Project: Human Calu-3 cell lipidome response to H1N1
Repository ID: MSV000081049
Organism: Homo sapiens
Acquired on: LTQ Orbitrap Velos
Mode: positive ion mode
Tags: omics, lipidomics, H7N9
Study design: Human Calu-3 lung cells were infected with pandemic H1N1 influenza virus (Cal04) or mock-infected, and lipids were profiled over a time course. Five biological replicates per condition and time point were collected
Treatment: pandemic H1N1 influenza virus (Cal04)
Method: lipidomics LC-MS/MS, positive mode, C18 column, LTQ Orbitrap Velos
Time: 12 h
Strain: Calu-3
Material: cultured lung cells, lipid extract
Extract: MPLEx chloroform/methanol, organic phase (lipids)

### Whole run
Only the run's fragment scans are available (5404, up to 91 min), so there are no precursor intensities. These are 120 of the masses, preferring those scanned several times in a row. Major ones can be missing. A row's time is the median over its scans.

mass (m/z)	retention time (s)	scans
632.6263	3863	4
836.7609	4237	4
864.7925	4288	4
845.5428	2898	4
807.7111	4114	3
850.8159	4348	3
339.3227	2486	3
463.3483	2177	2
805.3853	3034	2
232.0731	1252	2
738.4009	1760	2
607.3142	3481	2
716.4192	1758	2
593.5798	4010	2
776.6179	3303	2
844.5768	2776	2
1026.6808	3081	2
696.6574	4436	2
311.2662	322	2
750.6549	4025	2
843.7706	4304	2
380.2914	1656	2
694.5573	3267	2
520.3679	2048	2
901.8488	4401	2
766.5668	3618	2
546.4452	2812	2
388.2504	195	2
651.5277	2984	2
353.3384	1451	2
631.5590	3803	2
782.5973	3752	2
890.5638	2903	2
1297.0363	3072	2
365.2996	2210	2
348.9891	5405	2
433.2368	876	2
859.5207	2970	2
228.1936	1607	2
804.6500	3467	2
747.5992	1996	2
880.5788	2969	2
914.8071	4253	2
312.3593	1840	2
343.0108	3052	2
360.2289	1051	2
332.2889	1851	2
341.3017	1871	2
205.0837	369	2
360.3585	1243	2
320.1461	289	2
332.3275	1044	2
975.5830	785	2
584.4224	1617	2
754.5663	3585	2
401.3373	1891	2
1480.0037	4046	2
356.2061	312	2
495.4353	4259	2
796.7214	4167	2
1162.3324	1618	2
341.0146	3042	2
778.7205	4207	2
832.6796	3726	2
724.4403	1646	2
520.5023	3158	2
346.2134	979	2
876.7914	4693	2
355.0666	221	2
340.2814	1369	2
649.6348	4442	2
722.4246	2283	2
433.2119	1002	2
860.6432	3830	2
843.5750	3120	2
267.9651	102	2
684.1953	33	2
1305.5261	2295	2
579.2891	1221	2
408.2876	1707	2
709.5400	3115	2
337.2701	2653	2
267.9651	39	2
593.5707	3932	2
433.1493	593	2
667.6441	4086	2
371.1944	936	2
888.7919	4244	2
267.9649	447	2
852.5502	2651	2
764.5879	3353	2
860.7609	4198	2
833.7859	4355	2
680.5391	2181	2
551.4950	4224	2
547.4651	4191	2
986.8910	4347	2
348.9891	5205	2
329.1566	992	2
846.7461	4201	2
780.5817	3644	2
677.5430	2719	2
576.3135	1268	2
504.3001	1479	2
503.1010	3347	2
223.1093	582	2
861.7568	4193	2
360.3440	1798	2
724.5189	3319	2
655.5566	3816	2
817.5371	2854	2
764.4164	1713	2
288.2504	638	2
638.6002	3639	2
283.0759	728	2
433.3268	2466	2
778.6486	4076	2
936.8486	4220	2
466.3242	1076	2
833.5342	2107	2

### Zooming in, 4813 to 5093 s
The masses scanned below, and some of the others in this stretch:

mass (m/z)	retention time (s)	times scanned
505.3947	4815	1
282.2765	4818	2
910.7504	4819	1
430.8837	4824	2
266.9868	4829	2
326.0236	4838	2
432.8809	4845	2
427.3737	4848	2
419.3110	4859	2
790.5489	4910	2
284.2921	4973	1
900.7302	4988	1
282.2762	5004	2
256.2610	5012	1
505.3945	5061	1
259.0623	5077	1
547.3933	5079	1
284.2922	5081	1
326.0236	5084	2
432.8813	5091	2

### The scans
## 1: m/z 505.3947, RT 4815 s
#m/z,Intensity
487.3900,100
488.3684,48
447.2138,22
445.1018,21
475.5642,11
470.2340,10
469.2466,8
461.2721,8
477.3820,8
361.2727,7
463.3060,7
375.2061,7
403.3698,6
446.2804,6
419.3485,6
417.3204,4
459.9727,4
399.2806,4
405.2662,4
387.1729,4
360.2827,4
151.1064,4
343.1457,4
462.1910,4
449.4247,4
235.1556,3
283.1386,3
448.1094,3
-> Tentative composition C30H53N2O4+.

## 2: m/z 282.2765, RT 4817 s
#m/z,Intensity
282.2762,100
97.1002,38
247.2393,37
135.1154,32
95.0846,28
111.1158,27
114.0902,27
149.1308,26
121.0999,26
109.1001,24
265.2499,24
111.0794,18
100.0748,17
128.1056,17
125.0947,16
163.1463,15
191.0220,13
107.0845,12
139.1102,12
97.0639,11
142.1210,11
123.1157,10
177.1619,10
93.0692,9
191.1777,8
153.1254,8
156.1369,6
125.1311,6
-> Tentatively the lipid FA 18:1 amide (C18H35NO, [M+H]+).
Peak formulas, by exact mass: m/z 93.0692 C7H9+; m/z 95.0846 C7H11+ loss of C11H25NO; m/z 97.0639 C6H9O+ loss of C12H27N; m/z 97.1002 C7H13+ loss of C11H23NO; m/z 100.0748 C5H10NO+ loss of C13H26; m/z 107.0845 C8H11+; m/z 109.1001 C8H13+ loss of C10H23NO; m/z 111.0794 C7H11O+ loss of C11H25N; m/z 111.1158 C8H15+ loss of C10H21NO; m/z 114.0902 C6H12NO+ loss of C12H24; m/z 121.0999 C9H13+; m/z 123.1157 C9H15+ loss of C9H21NO; m/z 125.0947 C8H13O+ loss of C10H23N; m/z 125.1311 C9H17+ loss of C9H19NO; m/z 128.1056 C7H14NO+ loss of C11H22; m/z 135.1154 C10H15+; m/z 139.1102 C9H15O+ loss of C9H21N; m/z 142.1210 C8H16NO+ loss of C10H20; m/z 149.1308 C11H17+; m/z 153.1254 C10H17O+ loss of C8H19N; m/z 156.1369 C9H18NO+ loss of C9H18; m/z 247.2393 C18H31+ loss of H2O + NH3; m/z 265.2499 C18H33O+ loss of NH3; m/z 282.2762 C18H36NO+ (precursor)

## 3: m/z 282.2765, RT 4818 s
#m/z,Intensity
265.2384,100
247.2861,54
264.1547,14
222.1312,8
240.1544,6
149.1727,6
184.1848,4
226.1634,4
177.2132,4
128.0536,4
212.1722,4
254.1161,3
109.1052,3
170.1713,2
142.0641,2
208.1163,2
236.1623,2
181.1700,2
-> Ion formula C18H36NO+; adduct and structure open.

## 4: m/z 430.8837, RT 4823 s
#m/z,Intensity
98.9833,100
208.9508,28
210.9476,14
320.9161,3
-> Likely inorganic or metal-containing ion.

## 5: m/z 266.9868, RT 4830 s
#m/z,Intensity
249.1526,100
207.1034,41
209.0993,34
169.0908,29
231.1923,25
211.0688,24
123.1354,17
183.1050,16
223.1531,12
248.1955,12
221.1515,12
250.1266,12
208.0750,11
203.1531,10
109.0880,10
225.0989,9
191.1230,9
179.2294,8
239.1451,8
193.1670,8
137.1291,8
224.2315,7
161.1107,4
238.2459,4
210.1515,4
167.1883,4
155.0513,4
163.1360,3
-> Likely inorganic or metal-containing ion. This scan alone may not settle the call.

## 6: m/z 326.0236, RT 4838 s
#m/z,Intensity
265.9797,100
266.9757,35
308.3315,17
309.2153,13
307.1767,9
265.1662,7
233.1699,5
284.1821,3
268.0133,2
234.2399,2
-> Likely inorganic or metal-containing ion. This scan alone may not settle the call.

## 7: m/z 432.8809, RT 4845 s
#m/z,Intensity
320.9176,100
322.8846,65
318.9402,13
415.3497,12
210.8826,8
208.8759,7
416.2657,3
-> Likely inorganic or metal-containing ion. This scan alone may not settle the call.

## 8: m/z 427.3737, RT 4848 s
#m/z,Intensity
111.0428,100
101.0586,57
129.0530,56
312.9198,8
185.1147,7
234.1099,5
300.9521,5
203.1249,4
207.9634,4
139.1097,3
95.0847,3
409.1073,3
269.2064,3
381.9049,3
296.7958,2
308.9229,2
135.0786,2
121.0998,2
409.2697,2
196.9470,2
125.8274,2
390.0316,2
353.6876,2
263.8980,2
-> Likely formula C26H50O4 ([M+H]+, ion C26H51O4+). Likely class: Fatty Acyls.
Peak formulas, by exact mass: m/z 101.0586 C5H9O2+; m/z 111.0428 C6H7O2+; m/z 129.0530 C6H9O3+; m/z 185.1147 C10H17O3+; m/z 203.1249 C10H19O4+
Possible structures for C26H50O4 [M+H]+ (probability): bis(8-methylnonyl) hexanedioate, CC(C)CCCCCCCOC(=O)CCCCC(=O)OCCCCCCCC(C)C 0.21; didecyl hexanedioate, CCCCCCCCCCOC(=O)CCCCC(=O)OCCCCCCCCCC 0.08; bis(5-methyl-2-propan-2-ylhexyl) hexanedioate, CC(C)CCC(COC(=O)CCCCC(=O)OCC(CCC(C)C)C(C)C)C(C)C 0.03; not listed 0.68

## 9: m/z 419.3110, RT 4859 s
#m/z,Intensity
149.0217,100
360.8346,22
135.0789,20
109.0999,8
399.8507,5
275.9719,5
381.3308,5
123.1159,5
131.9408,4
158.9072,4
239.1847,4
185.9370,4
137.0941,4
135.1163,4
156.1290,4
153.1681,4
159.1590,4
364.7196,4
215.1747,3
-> Likely formula C26H42O4 ([M+H]+, ion C26H43O4+).
Peak formulas, by exact mass: m/z 109.0999 C8H13+; m/z 123.1159 C9H15+; m/z 135.0789 C9H11O+; m/z 149.0217 C8H5O3+

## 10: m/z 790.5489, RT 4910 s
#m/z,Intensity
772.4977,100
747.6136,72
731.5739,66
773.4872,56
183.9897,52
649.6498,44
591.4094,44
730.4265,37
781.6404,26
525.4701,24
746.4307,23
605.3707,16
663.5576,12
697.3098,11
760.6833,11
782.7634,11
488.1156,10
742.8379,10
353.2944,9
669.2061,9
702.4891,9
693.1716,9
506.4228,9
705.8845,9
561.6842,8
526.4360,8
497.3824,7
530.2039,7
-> Tentative composition C42H81NO10P+. This scan alone may not settle the call.

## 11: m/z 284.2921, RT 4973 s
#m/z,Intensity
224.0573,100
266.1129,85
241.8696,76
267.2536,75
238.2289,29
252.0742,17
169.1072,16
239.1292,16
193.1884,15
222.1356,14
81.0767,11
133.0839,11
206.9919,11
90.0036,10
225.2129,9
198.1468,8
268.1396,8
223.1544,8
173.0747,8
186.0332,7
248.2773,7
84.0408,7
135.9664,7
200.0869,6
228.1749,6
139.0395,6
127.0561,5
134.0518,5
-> Tentative composition C18H38NO+. Much of the strong signal is not assigned to this ion.

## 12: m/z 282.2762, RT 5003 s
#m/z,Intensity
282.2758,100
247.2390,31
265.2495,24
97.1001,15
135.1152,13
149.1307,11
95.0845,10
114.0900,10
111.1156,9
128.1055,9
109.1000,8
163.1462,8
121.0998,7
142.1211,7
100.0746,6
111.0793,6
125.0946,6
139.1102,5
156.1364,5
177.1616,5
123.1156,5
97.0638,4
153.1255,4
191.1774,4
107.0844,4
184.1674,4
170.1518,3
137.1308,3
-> Tentatively the lipid FA 18:1 amide (C18H35NO, [M+H]+).
Peak formulas, by exact mass: m/z 95.0845 C7H11+ loss of C11H25NO; m/z 97.0638 C6H9O+ loss of C12H27N; m/z 97.1001 C7H13+ loss of C11H23NO; m/z 100.0746 C5H10NO+ loss of C13H26; m/z 107.0844 C8H11+; m/z 109.1000 C8H13+ loss of C10H23NO; m/z 111.0793 C7H11O+ loss of C11H25N; m/z 111.1156 C8H15+ loss of C10H21NO; m/z 114.0900 C6H12NO+ loss of C12H24; m/z 121.0998 C9H13+; m/z 123.1156 C9H15+ loss of C9H21NO; m/z 125.0946 C8H13O+ loss of C10H23N; m/z 128.1055 C7H14NO+ loss of C11H22; m/z 135.1152 C10H15+; m/z 137.1308 C10H17+ loss of C8H19NO; m/z 139.1102 C9H15O+ loss of C9H21N; m/z 142.1211 C8H16NO+ loss of C10H20; m/z 149.1307 C11H17+; m/z 153.1255 C10H17O+ loss of C8H19N; m/z 156.1364 C9H18NO+ loss of C9H18; m/z 170.1518 C10H20NO+ loss of C8H16; m/z 184.1674 C11H22NO+ loss of C7H14; m/z 247.2390 C18H31+ loss of H2O + NH3; m/z 265.2495 C18H33O+ loss of NH3; m/z 282.2758 C18H36NO+ (precursor)

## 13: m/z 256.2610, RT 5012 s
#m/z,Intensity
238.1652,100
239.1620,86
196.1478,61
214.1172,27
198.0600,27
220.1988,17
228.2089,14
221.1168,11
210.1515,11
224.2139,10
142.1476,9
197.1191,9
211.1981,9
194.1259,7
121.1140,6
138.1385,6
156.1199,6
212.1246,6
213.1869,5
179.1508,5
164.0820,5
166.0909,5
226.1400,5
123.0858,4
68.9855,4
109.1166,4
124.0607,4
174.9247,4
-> Tentative composition C16H34NO+. Much of the strong signal is not assigned to this ion.

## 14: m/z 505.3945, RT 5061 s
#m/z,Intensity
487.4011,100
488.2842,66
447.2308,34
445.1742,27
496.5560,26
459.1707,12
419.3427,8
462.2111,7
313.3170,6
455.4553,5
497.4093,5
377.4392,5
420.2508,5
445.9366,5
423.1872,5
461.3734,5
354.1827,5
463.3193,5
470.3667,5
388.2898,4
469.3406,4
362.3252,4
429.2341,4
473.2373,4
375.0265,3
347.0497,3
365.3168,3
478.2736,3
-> Tentative composition C30H53N2O4+. This scan alone may not settle the call. Much of the strong signal is not assigned to this ion.

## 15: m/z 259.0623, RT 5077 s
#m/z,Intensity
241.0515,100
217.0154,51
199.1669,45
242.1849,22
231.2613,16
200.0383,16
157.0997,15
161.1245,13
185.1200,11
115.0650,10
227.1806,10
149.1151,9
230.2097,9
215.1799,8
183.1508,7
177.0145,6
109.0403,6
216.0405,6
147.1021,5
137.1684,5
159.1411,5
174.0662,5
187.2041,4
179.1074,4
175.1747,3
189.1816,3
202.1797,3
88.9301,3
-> Tentative composition C12H11N4OS+.
Peak formulas, by exact mass: m/z 200.0383 C11H8N2S+•; m/z 217.0154 C9H5N4OS+ loss of C3H6; m/z 241.0515 C12H9N4S+ loss of H2O

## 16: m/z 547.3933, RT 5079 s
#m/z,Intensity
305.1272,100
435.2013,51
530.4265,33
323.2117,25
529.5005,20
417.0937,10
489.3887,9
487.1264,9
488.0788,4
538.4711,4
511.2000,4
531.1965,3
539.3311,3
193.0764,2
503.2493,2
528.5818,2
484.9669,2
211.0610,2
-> Ion formula C33H55O6+; adduct and structure open. This scan alone may not settle the call. Much of the strong signal is not assigned to this ion.

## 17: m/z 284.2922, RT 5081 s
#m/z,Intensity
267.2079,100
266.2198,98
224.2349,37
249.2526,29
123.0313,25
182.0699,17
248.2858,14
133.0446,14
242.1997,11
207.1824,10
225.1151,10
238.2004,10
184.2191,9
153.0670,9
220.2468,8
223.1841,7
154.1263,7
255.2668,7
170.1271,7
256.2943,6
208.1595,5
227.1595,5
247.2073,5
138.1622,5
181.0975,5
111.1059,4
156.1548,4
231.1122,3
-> Likely formula C18H37NO ([M+H]+, ion C18H38NO+). Much of the strong signal is not assigned to this ion.

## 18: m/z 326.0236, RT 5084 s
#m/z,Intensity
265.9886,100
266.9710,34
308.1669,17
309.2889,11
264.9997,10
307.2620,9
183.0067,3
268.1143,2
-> Likely inorganic or metal-containing ion. This scan alone may not settle the call.

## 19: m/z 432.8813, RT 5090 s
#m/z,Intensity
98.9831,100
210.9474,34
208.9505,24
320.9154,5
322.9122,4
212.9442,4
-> Likely inorganic or metal-containing ion.

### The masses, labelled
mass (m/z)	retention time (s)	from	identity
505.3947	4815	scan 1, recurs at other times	tentatively C30H53N2O4+ (perhaps background, or a peak's tail)
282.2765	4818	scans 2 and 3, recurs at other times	tentatively FA 18:1 amide, C18H35NO [M+H]+, usually a lab contaminant (perhaps background, or a peak's tail)
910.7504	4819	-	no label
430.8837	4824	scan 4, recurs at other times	probably an inorganic or metal-containing ion (perhaps background, or a peak's tail)
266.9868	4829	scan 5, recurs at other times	probably an inorganic or metal-containing ion (perhaps background, or a peak's tail)
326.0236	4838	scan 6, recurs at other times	probably an inorganic or metal-containing ion (perhaps background, or a peak's tail)
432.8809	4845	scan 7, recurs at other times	probably an inorganic or metal-containing ion (perhaps background, or a peak's tail)
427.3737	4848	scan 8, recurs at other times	probably C26H50O4 [M+H]+ (perhaps background, or a peak's tail)
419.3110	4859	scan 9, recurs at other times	probably C26H42O4 [M+H]+ (perhaps background, or a peak's tail)
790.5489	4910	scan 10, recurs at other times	tentatively C42H81NO10P+ (perhaps background, or a peak's tail)
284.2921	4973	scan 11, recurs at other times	tentatively C18H38NO+ (the spectrum may be mixed) (perhaps background, or a peak's tail)
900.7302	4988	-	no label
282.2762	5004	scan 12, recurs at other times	tentatively FA 18:1 amide, C18H35NO [M+H]+, usually a lab contaminant (perhaps background, or a peak's tail)
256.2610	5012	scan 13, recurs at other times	tentatively C16H34NO+ (the spectrum may be mixed) (perhaps background, or a peak's tail)
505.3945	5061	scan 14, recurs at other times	tentatively C30H53N2O4+ (the spectrum may be mixed) (perhaps background, or a peak's tail)
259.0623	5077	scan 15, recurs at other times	tentatively C12H11N4OS+ (perhaps background, or a peak's tail)
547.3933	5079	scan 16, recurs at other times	probably C33H55O6+ (the spectrum may be mixed) (perhaps background, or a peak's tail)
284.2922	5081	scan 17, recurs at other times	probably C18H37NO [M+H]+ (the spectrum may be mixed) (perhaps background, or a peak's tail)
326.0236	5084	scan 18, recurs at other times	probably an inorganic or metal-containing ion (perhaps background, or a peak's tail)
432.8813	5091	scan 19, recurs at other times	probably an inorganic or metal-containing ion (perhaps background, or a peak's tail)